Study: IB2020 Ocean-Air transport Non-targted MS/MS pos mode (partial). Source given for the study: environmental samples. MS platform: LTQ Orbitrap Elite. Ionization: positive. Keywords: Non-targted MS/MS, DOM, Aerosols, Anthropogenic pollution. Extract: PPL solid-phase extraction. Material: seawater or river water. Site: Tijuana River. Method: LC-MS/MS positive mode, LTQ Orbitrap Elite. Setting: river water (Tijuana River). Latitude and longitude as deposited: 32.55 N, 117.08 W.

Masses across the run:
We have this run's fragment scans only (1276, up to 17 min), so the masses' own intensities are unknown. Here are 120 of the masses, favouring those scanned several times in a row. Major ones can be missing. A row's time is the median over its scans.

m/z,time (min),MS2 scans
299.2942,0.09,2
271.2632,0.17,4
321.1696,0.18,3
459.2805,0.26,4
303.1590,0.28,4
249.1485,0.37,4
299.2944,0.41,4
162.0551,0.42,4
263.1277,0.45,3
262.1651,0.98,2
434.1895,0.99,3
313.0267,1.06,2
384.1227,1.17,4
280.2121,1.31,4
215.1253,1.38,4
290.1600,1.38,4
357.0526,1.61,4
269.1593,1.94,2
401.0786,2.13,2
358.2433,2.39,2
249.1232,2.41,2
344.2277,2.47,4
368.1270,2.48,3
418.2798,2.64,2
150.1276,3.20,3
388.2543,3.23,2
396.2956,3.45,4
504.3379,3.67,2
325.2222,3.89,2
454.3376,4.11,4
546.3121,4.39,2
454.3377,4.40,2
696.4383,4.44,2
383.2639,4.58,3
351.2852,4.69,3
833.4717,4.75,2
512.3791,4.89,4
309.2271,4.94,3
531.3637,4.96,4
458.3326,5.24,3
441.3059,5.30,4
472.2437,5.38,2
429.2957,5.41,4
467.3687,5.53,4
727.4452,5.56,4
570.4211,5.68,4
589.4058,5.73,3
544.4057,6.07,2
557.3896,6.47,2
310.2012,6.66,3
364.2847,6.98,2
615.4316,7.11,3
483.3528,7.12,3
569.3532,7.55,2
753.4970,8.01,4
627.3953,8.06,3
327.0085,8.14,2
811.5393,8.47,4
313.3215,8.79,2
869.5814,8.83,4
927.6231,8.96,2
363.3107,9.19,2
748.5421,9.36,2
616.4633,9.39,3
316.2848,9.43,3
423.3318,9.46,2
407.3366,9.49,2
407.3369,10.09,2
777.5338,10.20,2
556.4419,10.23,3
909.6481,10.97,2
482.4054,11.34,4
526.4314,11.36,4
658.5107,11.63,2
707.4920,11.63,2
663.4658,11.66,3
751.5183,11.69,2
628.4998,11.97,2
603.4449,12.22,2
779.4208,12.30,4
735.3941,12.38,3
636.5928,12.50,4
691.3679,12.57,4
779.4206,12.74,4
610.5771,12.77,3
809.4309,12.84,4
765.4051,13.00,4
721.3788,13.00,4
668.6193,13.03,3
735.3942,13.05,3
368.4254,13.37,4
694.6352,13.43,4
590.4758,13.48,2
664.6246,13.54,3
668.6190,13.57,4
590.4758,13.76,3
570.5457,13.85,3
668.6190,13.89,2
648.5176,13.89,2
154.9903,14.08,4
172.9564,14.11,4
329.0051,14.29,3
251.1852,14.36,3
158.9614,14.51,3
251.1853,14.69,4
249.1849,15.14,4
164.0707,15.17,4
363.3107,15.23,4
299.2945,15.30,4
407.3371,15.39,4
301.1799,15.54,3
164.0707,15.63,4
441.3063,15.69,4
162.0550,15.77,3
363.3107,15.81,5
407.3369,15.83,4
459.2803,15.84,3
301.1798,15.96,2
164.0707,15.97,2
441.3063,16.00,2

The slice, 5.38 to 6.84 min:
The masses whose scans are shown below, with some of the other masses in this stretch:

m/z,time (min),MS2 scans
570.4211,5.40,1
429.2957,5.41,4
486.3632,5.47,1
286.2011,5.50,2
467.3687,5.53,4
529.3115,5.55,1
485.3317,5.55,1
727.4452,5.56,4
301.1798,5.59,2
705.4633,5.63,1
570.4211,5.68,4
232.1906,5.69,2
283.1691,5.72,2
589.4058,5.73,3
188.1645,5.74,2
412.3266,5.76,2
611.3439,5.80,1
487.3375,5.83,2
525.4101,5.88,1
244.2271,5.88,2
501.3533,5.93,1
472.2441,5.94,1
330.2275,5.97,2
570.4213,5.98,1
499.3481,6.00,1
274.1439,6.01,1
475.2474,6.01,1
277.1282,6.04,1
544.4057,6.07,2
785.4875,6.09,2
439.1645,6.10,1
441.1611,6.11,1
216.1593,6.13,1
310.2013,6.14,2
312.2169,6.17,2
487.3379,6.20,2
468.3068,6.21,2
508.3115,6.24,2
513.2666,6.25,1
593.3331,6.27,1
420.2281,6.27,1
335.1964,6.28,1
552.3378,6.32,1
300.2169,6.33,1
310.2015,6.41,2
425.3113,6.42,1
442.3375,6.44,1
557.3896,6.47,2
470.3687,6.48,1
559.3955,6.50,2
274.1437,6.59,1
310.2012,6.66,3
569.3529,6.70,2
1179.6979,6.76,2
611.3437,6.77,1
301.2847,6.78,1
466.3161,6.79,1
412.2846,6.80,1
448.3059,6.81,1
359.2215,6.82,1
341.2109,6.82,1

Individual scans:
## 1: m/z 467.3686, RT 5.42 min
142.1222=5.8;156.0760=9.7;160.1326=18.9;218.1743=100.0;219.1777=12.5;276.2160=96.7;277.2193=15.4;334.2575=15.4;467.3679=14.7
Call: Fragments with one fitting formula: 160.1326 C8H18NO2+, 156.0760 C6H10N3O2+, 142.1222 C8H16NO+. Formula candidates: C23H51N2O7+, score 0.14. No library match.

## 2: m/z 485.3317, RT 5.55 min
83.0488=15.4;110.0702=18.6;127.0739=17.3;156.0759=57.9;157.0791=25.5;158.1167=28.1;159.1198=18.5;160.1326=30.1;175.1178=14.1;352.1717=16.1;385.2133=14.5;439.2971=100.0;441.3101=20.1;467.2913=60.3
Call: Composition C23H49O10+; not identified further. A better scan would help confirm this.

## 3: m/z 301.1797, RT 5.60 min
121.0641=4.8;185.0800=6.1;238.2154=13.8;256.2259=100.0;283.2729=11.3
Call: Ion formula probably C19H25O3+. A better scan would help confirm this.

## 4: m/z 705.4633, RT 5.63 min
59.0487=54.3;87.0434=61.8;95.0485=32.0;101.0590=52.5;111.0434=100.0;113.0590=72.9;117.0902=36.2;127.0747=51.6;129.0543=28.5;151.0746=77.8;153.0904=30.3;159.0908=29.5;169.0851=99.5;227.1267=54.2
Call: Fragments with one fitting formula: 159.0908 C10H11N2+, 153.0904 C9H13O2+, 129.0543 C6H9O3+, 127.0747 C7H11O2+, 117.0902 C6H13O2+, 113.0590 C6H9O2+, 111.0434 C6H7O2+, 101.0590 C5H9O2+, 95.0485 C6H7O+, 87.0434 C4H7O2+, 59.0487 C3H7O+. Formula candidates: C33H69O15+, score 0.48; C44H66O5P+, score 0.11. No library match.

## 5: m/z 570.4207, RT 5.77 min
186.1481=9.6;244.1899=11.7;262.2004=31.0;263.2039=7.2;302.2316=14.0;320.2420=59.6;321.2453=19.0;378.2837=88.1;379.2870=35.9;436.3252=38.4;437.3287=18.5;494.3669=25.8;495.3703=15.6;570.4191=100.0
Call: Likely formula C28H59NO10 ([M+H]+, ion C28H60NO10+). (p = 0.81).
Annotated peaks: 186.1481 C10H20NO2+; 244.1899 C13H26NO3+; 262.2004 C13H28NO4+; 302.2316 C16H32NO4+; 320.2420 C16H34NO5+; 378.2837 C19H40NO6+ (C9H20O4 lost); 436.3252 C22H46NO7+ (C6H14O3 lost); 494.3669 C25H52NO8+ (C3H8O2 lost); 570.4191 C28H60NO10+ (precursor)

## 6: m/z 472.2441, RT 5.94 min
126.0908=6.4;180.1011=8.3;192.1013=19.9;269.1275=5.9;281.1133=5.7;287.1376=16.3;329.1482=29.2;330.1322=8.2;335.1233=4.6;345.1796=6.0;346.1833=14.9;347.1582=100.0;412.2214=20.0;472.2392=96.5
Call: Precursor loses C2H4O2 to 412.2214. Formula candidates: C25H34N3O6+, score 0.71. If right, neutral C25H33N3O6, [M+H]+. Under C25H34N3O6+: assigned ions: 412.2214 C23H30N3O4+, 347.1582 C18H23N2O5+, 345.1796 C19H25N2O4+, 335.1233 C16H19N2O6+, 330.1322 C18H20NO5+, 329.1482 C18H21N2O4+, 287.1376 C16H19N2O3+, 269.1275 C16H17N2O2+, 192.1013 C11H14NO2+, 180.1011 C10H14NO2+, 126.0908 C7H12NO+. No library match.

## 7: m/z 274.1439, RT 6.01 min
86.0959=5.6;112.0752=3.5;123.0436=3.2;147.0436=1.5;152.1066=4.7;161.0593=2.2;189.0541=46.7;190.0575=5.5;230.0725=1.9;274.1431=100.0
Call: [M+H]+ of C16H19NO3; best candidate, uncertain: O=C(C=CC=Cc1ccc(O)c(O)c1)N1CCCCC1. (p = 0.66).
Chance of each structure for C16H19NO3 [M+H]+: O=C(C=CC=Cc1ccc(O)c(O)c1)N1CCCCC1: 0.66; not listed: 0.34
Annotated peaks: 86.0959 C5H12N+ (C11H8O3 lost); 112.0752 C6H10NO+ (C10H10O2 lost); 123.0436 C7H7O2+ (C9H13NO lost); 152.1066 C9H14NO+ (C7H6O2 lost); 161.0593 C10H9O2+ (C6H11NO lost); 189.0541 C11H9O3+ (C5H11N lost); 274.1431 C16H20NO3+ (precursor)

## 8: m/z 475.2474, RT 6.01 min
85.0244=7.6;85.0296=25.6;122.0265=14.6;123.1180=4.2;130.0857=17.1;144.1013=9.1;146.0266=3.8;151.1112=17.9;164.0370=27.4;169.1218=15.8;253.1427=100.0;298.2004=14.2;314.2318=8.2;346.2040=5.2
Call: Fragments with one fitting formula: 169.1218 C10H17O2+, 151.1112 C10H15O+, 144.1013 C7H14NO2+, 130.0857 C6H12NO2+. No confident formula. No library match.

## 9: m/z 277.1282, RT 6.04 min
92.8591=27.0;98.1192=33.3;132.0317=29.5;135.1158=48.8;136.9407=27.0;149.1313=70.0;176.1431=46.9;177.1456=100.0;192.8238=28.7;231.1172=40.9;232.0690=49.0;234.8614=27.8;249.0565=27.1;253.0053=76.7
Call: Ion formula probably C12H21O7+. A better scan would help confirm this.

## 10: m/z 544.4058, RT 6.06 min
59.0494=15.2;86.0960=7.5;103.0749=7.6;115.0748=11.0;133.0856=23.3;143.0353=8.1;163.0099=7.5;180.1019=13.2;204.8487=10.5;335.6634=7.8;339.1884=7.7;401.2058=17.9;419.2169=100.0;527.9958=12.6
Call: Ion formula probably C26H58NO10+. A better scan would help confirm this.

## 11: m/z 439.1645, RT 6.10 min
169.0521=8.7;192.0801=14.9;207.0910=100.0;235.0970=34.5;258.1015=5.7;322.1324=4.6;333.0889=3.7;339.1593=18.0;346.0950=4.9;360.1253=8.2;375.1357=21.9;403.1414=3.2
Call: Likely formula C22H23ClN6O2 ([M+H]+, ion C22H24ClN6O2+). (p = 0.99). Likely class: Azoles.
Chance of each structure for C22H23ClN6O2 [M+H]+: CCCC(O)c1nc(Cl)c(CO)n1Cc1ccc(-c2ccccc2-c2nn[nH]n2)cc1: 0.16; CC(O)CCc1nc(Cl)c(CO)n1Cc1ccc(-c2ccccc2-c2nn[nH]n2)cc1: 0.14; not listed: 0.70
Annotated peaks: 169.0521 C8H10ClN2+; 192.0801 C14H10N+; 207.0910 C14H11N2+; 235.0970 C14H11N4+; 258.1015 C17H12N3+ (C5H12ClN3O2 lost); 339.1593 C22H19N4+

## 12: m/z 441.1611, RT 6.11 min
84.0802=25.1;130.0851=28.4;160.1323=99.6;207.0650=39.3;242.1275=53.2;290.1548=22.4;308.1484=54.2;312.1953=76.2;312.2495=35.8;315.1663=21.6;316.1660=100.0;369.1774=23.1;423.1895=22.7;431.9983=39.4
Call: Likely formula C22H23ClN6O2 ([M+H]+, ion C22H24ClN6O2+). The selected precursor is its M+2 isotope peak. (p = 0.77)

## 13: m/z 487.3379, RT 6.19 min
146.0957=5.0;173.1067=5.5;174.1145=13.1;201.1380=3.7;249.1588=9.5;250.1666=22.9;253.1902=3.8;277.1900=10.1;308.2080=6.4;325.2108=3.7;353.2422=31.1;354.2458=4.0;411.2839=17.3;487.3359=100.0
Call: Formula candidates: C25H47N2O7+, score 0.61. If right, neutral C25H46N2O7, [M+H]+. Under C25H47N2O7+: assigned ions: 411.2839 C22H39N2O5+, 353.2422 C19H33N2O4+, 325.2108 C17H29N2O4+, 253.1902 C14H25N2O2+, 249.1588 C14H21N2O2+, 201.1380 C13H17N2+, 173.1067 C11H13N2+, 146.0957 C10H12N+. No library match.

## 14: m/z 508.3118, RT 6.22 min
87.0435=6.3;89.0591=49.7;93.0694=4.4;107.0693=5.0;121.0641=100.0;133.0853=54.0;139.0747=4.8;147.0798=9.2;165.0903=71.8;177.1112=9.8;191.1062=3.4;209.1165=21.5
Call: [M+NH4]+ of C24H42O10, probably OCCOCCOCCOCCOCCOCCOCCOCCOCCOc1ccccc1. (p = 0.76).
Chance of each structure for C24H42O10 [M+NH4]+: OCCOCCOCCOCCOCCOCCOCCOCCOCCOc1ccccc1: 0.76; not listed: 0.24
Annotated peaks: 87.0435 C4H7O2+; 89.0591 C4H9O2+ (*CCOCCO); 93.0694 C7H9+; 107.0693 C4H11O3+ (*OCCOCCO); 121.0641 C8H9O+ (*CCOc1ccccc1); 139.0747 C8H11O2+ (*OCCOc1ccccc1); 147.0798 C10H11O+; 165.0903 C10H13O2+ (*CCOCCOc1ccccc1); 177.1112 C8H17O4+ (*CCOCCOCCOCCO); 209.1165 C12H17O3+ (*CCOCCOCCOc1ccccc1)

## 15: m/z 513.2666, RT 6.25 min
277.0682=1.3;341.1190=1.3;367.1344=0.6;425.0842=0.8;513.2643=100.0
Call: Appears at about the same time as scan 14, and together they fit one molecule, C24H42O10, as [M+NH4]+ there and [M+Na]+ here. That would make the ion C24H42NaO10+.

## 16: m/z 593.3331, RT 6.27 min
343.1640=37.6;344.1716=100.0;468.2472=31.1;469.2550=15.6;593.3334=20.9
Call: Likely formula C33H44N4O6 ([M+H]+, ion C33H45N4O6+). (p = 0.73).
Chance of each structure for C33H44N4O6 [M+H]+: CCC1=C(C)C(Cc2[nH]c(C=C3N=C(CC4NC(=O)C(C)C4CC)C(C)=C3CCC(=O)O)c(CCC(=O)O)c2C)NC1=O (in silico): 0.16; not listed: 0.84
Annotated peaks: 343.1640 C19H23N2O4+; 344.1716 C19H24N2O4+•; 468.2472 C26H34N3O5+ (C7H11NO lost); 593.3334 C33H45N4O6+ (precursor)

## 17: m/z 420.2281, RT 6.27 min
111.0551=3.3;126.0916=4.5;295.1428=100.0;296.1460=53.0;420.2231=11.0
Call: Ion formula probably C25H30N3O3+. A better scan would help confirm this. (p = 0.79).
Annotated peaks: 126.0916 C7H12NO+; 295.1428 C18H19N2O2+ (C7H11NO lost); 420.2231 C25H30N3O3+ (precursor)

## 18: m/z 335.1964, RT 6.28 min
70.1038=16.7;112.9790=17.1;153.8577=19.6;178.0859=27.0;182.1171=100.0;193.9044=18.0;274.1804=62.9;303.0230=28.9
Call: Ion formula probably C18H27N2O4+.

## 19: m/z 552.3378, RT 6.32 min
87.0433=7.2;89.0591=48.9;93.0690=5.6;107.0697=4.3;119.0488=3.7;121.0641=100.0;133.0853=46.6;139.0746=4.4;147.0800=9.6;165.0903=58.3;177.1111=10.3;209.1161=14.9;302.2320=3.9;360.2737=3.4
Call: [M+NH4]+ of C26H46O11, probably OCCOCCOCCOCCOCCOCCOCCOCCOCCOCCOc1ccccc1. (p = 0.74). Likely class: Phenol ethers.
Chance of each structure for C26H46O11 [M+NH4]+: OCCOCCOCCOCCOCCOCCOCCOCCOCCOCCOc1ccccc1: 0.74; not listed: 0.26
Annotated peaks: 87.0433 C4H7O2+; 89.0591 C4H9O2+ (*CCOCCO); 93.0690 C7H9+; 107.0697 C4H11O3+ (*OCCOCCO); 121.0641 C8H9O+ (*CCOc1ccccc1); 139.0746 C8H11O2+ (*OCCOc1ccccc1); 147.0800 C10H11O+; 165.0903 C10H13O2+ (*CCOCCOc1ccccc1); 177.1111 C8H17O4+ (*CCOCCOCCOCCO); 209.1161 C12H17O3+ (*CCOCCOCCOc1ccccc1)

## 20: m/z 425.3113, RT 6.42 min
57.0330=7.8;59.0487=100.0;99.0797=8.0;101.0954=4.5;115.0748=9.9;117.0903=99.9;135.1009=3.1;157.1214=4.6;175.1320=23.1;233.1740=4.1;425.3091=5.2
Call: Level 2: PPG (7) | C21H44O8 | [M+H]+ | CC(O)COC(C)COC(C)COC(C)COC(C)COC(C)COC(C)CO.
Annotated peaks: 57.0330 C3H5O+; 59.0487 C3H7O+; 99.0797 C6H11O+; 115.0748 C6H11O2+; 117.0903 C6H13O2+; 175.1320 C9H19O3+; 233.1740 C12H25O4+ (C9H20O4 lost); 425.3091 C21H45O8+ (precursor)

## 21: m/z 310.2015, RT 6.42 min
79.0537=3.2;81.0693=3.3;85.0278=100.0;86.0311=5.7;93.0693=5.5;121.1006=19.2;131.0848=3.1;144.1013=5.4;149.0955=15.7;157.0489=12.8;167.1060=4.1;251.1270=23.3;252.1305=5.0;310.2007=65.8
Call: Fragments are those of a acylcarnitine. Mass fits CAR 10:3, C17H27NO4, as [M+H]+.
Annotated peaks: 85.0278 C4H5O2+; 93.0693 C7H9+; 121.1006 C9H13+ (C8H15NO4 lost); 144.1013 C7H14NO2+ (C10H14O2 lost); 149.0955 C10H13O+ (C7H15NO3 lost); 157.0489 C7H9O4+ (C10H19N lost); 167.1060 C10H15O2+ (C7H13NO2 lost); 251.1270 C14H19O4+ (C3H9N lost); 310.2007 C17H28NO4+ (precursor)

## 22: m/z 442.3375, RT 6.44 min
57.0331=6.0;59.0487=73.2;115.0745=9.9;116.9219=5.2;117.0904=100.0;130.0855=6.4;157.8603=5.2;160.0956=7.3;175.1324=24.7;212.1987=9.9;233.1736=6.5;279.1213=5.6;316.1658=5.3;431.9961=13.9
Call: Elutes with scan 20, and together they fit one molecule, C21H44O8, as [M+H]+ there and [M+NH4]+ here. [M+NH4]+ of C21H44O8, probably PPG (7), CC(O)COC(C)COC(C)COC(C)COC(C)COC(C)COC(C)CO. (p = 0.82).
Chance of each structure for C21H44O8 [M+NH4]+: PPG (7), CC(O)COC(C)COC(C)COC(C)COC(C)COC(C)COC(C)CO: 0.82; CC(O)COCC(C)OCC(C)OCC(C)OCC(C)OCC(C)OCC(C)O: 0.03; not listed: 0.15
Annotated peaks: 57.0331 C3H5O+; 59.0487 C3H7O+; 115.0745 C6H11O2+; 117.0904 C6H13O2+; 160.0956 C7H14NO3+; 175.1324 C9H19O3+; 233.1736 C12H25O4+

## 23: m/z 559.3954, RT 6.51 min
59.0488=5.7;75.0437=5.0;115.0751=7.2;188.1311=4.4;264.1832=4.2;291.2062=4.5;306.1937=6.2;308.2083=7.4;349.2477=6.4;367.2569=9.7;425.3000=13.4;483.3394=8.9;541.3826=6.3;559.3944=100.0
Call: Precursor loses H2O to 541.3826. Fragments with one fitting formula: 115.0751 C6H11O2+, 75.0437 C3H7O2+, 59.0488 C3H7O+. No confident formula. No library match.

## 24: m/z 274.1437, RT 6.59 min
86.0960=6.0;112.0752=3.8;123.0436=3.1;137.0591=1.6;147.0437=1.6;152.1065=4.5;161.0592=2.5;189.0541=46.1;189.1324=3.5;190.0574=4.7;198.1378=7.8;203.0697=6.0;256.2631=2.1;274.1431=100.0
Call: [M+H]+ of C16H19NO3; best candidate, uncertain: O=C(C=CC=Cc1ccc(O)c(O)c1)N1CCCCC1. (p = 0.63).
Chance of each structure for C16H19NO3 [M+H]+: O=C(C=CC=Cc1ccc(O)c(O)c1)N1CCCCC1: 0.63; not listed: 0.37
Annotated peaks: 86.0960 C5H12N+ (C11H8O3 lost); 112.0752 C6H10NO+ (C10H10O2 lost); 123.0436 C7H7O2+ (C9H13NO lost); 152.1065 C9H14NO+ (C7H6O2 lost); 161.0592 C10H9O2+ (C6H11NO lost); 189.0541 C11H9O3+ (C5H11N lost); 203.0697 C12H11O3+ (C4H9N lost); 274.1431 C16H20NO3+ (precursor)

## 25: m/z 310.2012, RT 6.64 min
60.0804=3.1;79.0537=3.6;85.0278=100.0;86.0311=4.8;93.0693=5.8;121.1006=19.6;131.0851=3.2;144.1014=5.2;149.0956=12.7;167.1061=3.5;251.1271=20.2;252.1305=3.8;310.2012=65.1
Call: acylcarnitine; CAR 10:3; C17H27NO4; [M+H]+.
Annotated peaks: 85.0278 C4H5O2+; 93.0693 C7H9+; 121.1006 C9H13+ (C8H15NO4 lost); 144.1014 C7H14NO2+ (C10H14O2 lost); 149.0956 C10H13O+ (C7H15NO3 lost); 251.1271 C14H19O4+ (C3H9N lost); 310.2012 C17H28NO4+ (precursor)

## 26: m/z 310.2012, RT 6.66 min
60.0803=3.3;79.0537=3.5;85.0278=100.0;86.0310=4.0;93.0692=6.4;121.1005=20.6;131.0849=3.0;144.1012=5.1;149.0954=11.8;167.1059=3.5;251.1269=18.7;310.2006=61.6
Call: CAR 10:3, C17H27NO4, [M+H]+; acylcarnitine by its class-specific fragments.
Annotated peaks: 85.0278 C4H5O2+; 93.0692 C7H9+; 121.1005 C9H13+ (C8H15NO4 lost); 144.1012 C7H14NO2+ (C10H14O2 lost); 149.0954 C10H13O+ (C7H15NO3 lost); 251.1269 C14H19O4+ (C3H9N lost); 310.2006 C17H28NO4+ (precursor)

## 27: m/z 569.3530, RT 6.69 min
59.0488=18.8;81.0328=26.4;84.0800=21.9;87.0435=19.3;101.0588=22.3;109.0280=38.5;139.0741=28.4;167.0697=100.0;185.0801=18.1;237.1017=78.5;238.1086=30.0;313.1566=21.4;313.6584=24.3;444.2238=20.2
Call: Fragments with one fitting formula: 167.0697 C9H11O3+, 109.0280 C6H5O2+, 101.0588 C5H9O2+, 87.0435 C4H7O2+, 84.0800 C5H10N+, 81.0328 C5H5O+, 59.0488 C3H7O+. No confident formula. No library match.

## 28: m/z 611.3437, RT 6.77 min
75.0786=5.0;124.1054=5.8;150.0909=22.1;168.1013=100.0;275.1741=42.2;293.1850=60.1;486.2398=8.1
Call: Likely formula C33H46N4O7 ([M+H]+, ion C33H47N4O7+). A better scan would help confirm this. (p = 0.82).
Annotated peaks: 150.0909 C9H12NO+; 168.1013 C9H14NO2+; 275.1741 C16H23N2O2+; 293.1850 C16H25N2O3+

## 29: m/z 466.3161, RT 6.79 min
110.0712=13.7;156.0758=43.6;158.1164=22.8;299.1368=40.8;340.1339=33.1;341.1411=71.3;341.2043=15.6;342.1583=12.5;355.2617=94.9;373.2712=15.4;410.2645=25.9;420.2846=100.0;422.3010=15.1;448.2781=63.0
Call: [M+H]+ of C26H43NO6; probably CC(CCC(=O)O)C1CCC2C3C(O)CC4CC(NCC(=O)O)CCC4(C)C3CC(O)C12C or a near isomer.

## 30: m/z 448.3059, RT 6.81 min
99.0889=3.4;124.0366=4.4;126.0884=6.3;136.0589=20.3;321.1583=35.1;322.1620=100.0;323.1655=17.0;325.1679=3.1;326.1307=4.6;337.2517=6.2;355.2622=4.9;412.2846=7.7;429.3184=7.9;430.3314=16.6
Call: Ion formula probably C26H42NO5+.

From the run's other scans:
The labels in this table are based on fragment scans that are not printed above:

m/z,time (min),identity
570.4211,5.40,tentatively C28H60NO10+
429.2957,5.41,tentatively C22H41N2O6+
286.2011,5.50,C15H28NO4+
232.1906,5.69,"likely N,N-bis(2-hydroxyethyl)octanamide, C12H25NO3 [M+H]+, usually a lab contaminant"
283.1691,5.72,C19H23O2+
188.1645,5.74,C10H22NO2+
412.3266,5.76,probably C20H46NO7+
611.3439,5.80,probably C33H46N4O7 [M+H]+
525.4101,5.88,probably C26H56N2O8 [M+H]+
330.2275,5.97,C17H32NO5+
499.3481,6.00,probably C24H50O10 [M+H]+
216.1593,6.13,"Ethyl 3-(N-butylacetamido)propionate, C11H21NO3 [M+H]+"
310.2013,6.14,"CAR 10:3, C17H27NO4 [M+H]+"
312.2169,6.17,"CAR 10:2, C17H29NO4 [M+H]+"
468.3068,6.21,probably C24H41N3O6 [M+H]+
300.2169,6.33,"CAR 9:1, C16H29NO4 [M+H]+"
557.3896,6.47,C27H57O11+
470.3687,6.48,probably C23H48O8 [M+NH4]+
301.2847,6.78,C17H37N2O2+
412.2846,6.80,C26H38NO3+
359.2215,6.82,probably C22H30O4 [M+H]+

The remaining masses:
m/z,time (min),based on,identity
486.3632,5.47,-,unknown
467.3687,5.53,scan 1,unknown
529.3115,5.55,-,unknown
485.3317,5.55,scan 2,probably C23H49O10+
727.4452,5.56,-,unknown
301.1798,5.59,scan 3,tentatively C19H25O3+
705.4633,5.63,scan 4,unknown
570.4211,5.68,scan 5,probably C28H59NO10 [M+H]+
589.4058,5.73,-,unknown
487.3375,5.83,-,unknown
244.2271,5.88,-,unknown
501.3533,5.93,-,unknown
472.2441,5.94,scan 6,unknown
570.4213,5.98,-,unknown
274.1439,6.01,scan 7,"tentatively O=C(C=CC=Cc1ccc(O)c(O)c1)N1CCCCC1, C16H19NO3 [M+H]+"
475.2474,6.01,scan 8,unknown
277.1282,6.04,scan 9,tentatively C12H21O7+
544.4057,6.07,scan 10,tentatively C26H58NO10+
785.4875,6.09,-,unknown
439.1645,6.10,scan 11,probably C22H23ClN6O2 [M+H]+
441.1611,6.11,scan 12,perhaps an isotope peak of C22H24ClN6O2+
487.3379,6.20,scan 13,unknown
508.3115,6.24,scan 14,"likely OCCOCCOCCOCCOCCOCCOCCOCCOCCOc1ccccc1, C24H42O10 [M+NH4]+, usually a lab contaminant"
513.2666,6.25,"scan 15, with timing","probably [M+Na]+ of the molecule that gives 508.3115 (likely OCCOCCOCCOCCOCCOCCOCCOCCOCCOc1ccccc1), usually a lab contaminant"
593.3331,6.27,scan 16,probably C33H44N4O6 [M+H]+
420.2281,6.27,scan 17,tentatively C25H30N3O3+
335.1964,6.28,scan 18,tentatively C18H27N2O4+
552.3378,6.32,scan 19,"likely OCCOCCOCCOCCOCCOCCOCCOCCOCCOCCOc1ccccc1, C26H46O11 [M+NH4]+, usually a lab contaminant"
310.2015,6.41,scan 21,"CAR 10:3, C17H27NO4 [M+H]+"
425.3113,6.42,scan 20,"putatively PPG (7), C21H44O8 [M+H]+, usually a lab contaminant"
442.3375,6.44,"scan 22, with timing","probably [M+NH4]+ of the molecule that gives 425.3113 (putatively PPG (7)), usually a lab contaminant"
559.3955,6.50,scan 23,unknown
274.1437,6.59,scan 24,"tentatively O=C(C=CC=Cc1ccc(O)c(O)c1)N1CCCCC1, C16H19NO3 [M+H]+"
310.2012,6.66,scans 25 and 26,"CAR 10:3, C17H27NO4 [M+H]+"
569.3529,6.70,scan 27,unknown
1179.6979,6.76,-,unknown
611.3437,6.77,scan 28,probably C33H46N4O7 [M+H]+
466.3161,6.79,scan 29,"likely CC(CCC(=O)O)C1CCC2C3C(O)CC4CC(NCC(=O)O)CCC4(C)C3CC(O)C12C or an isomer, C26H43NO6 [M+H]+"
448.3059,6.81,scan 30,tentatively C26H42NO5+
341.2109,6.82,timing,probably [M+H-H2O]+ of the molecule that gives 359.2215 (C22H30O4)

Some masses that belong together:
- At 6.24 min, 2 masses probably come from one molecule, likely OCCOCCOCCOCCOCCOCCOCCOCCOCCOc1ccccc1 (C24H42O10), usually a lab contaminant: 508.3115 [M+NH4]+ and 513.2666 [M+Na]+.
- At 6.42 min, 2 masses probably come from one molecule, putatively PPG (7) (C21H44O8), usually a lab contaminant: 425.3113 [M+H]+ and 442.3375 [M+NH4]+.
- At 6.82 min, 2 masses probably come from one molecule, C22H30O4: 359.2215 [M+H]+ and 341.2109 [M+H-H2O]+.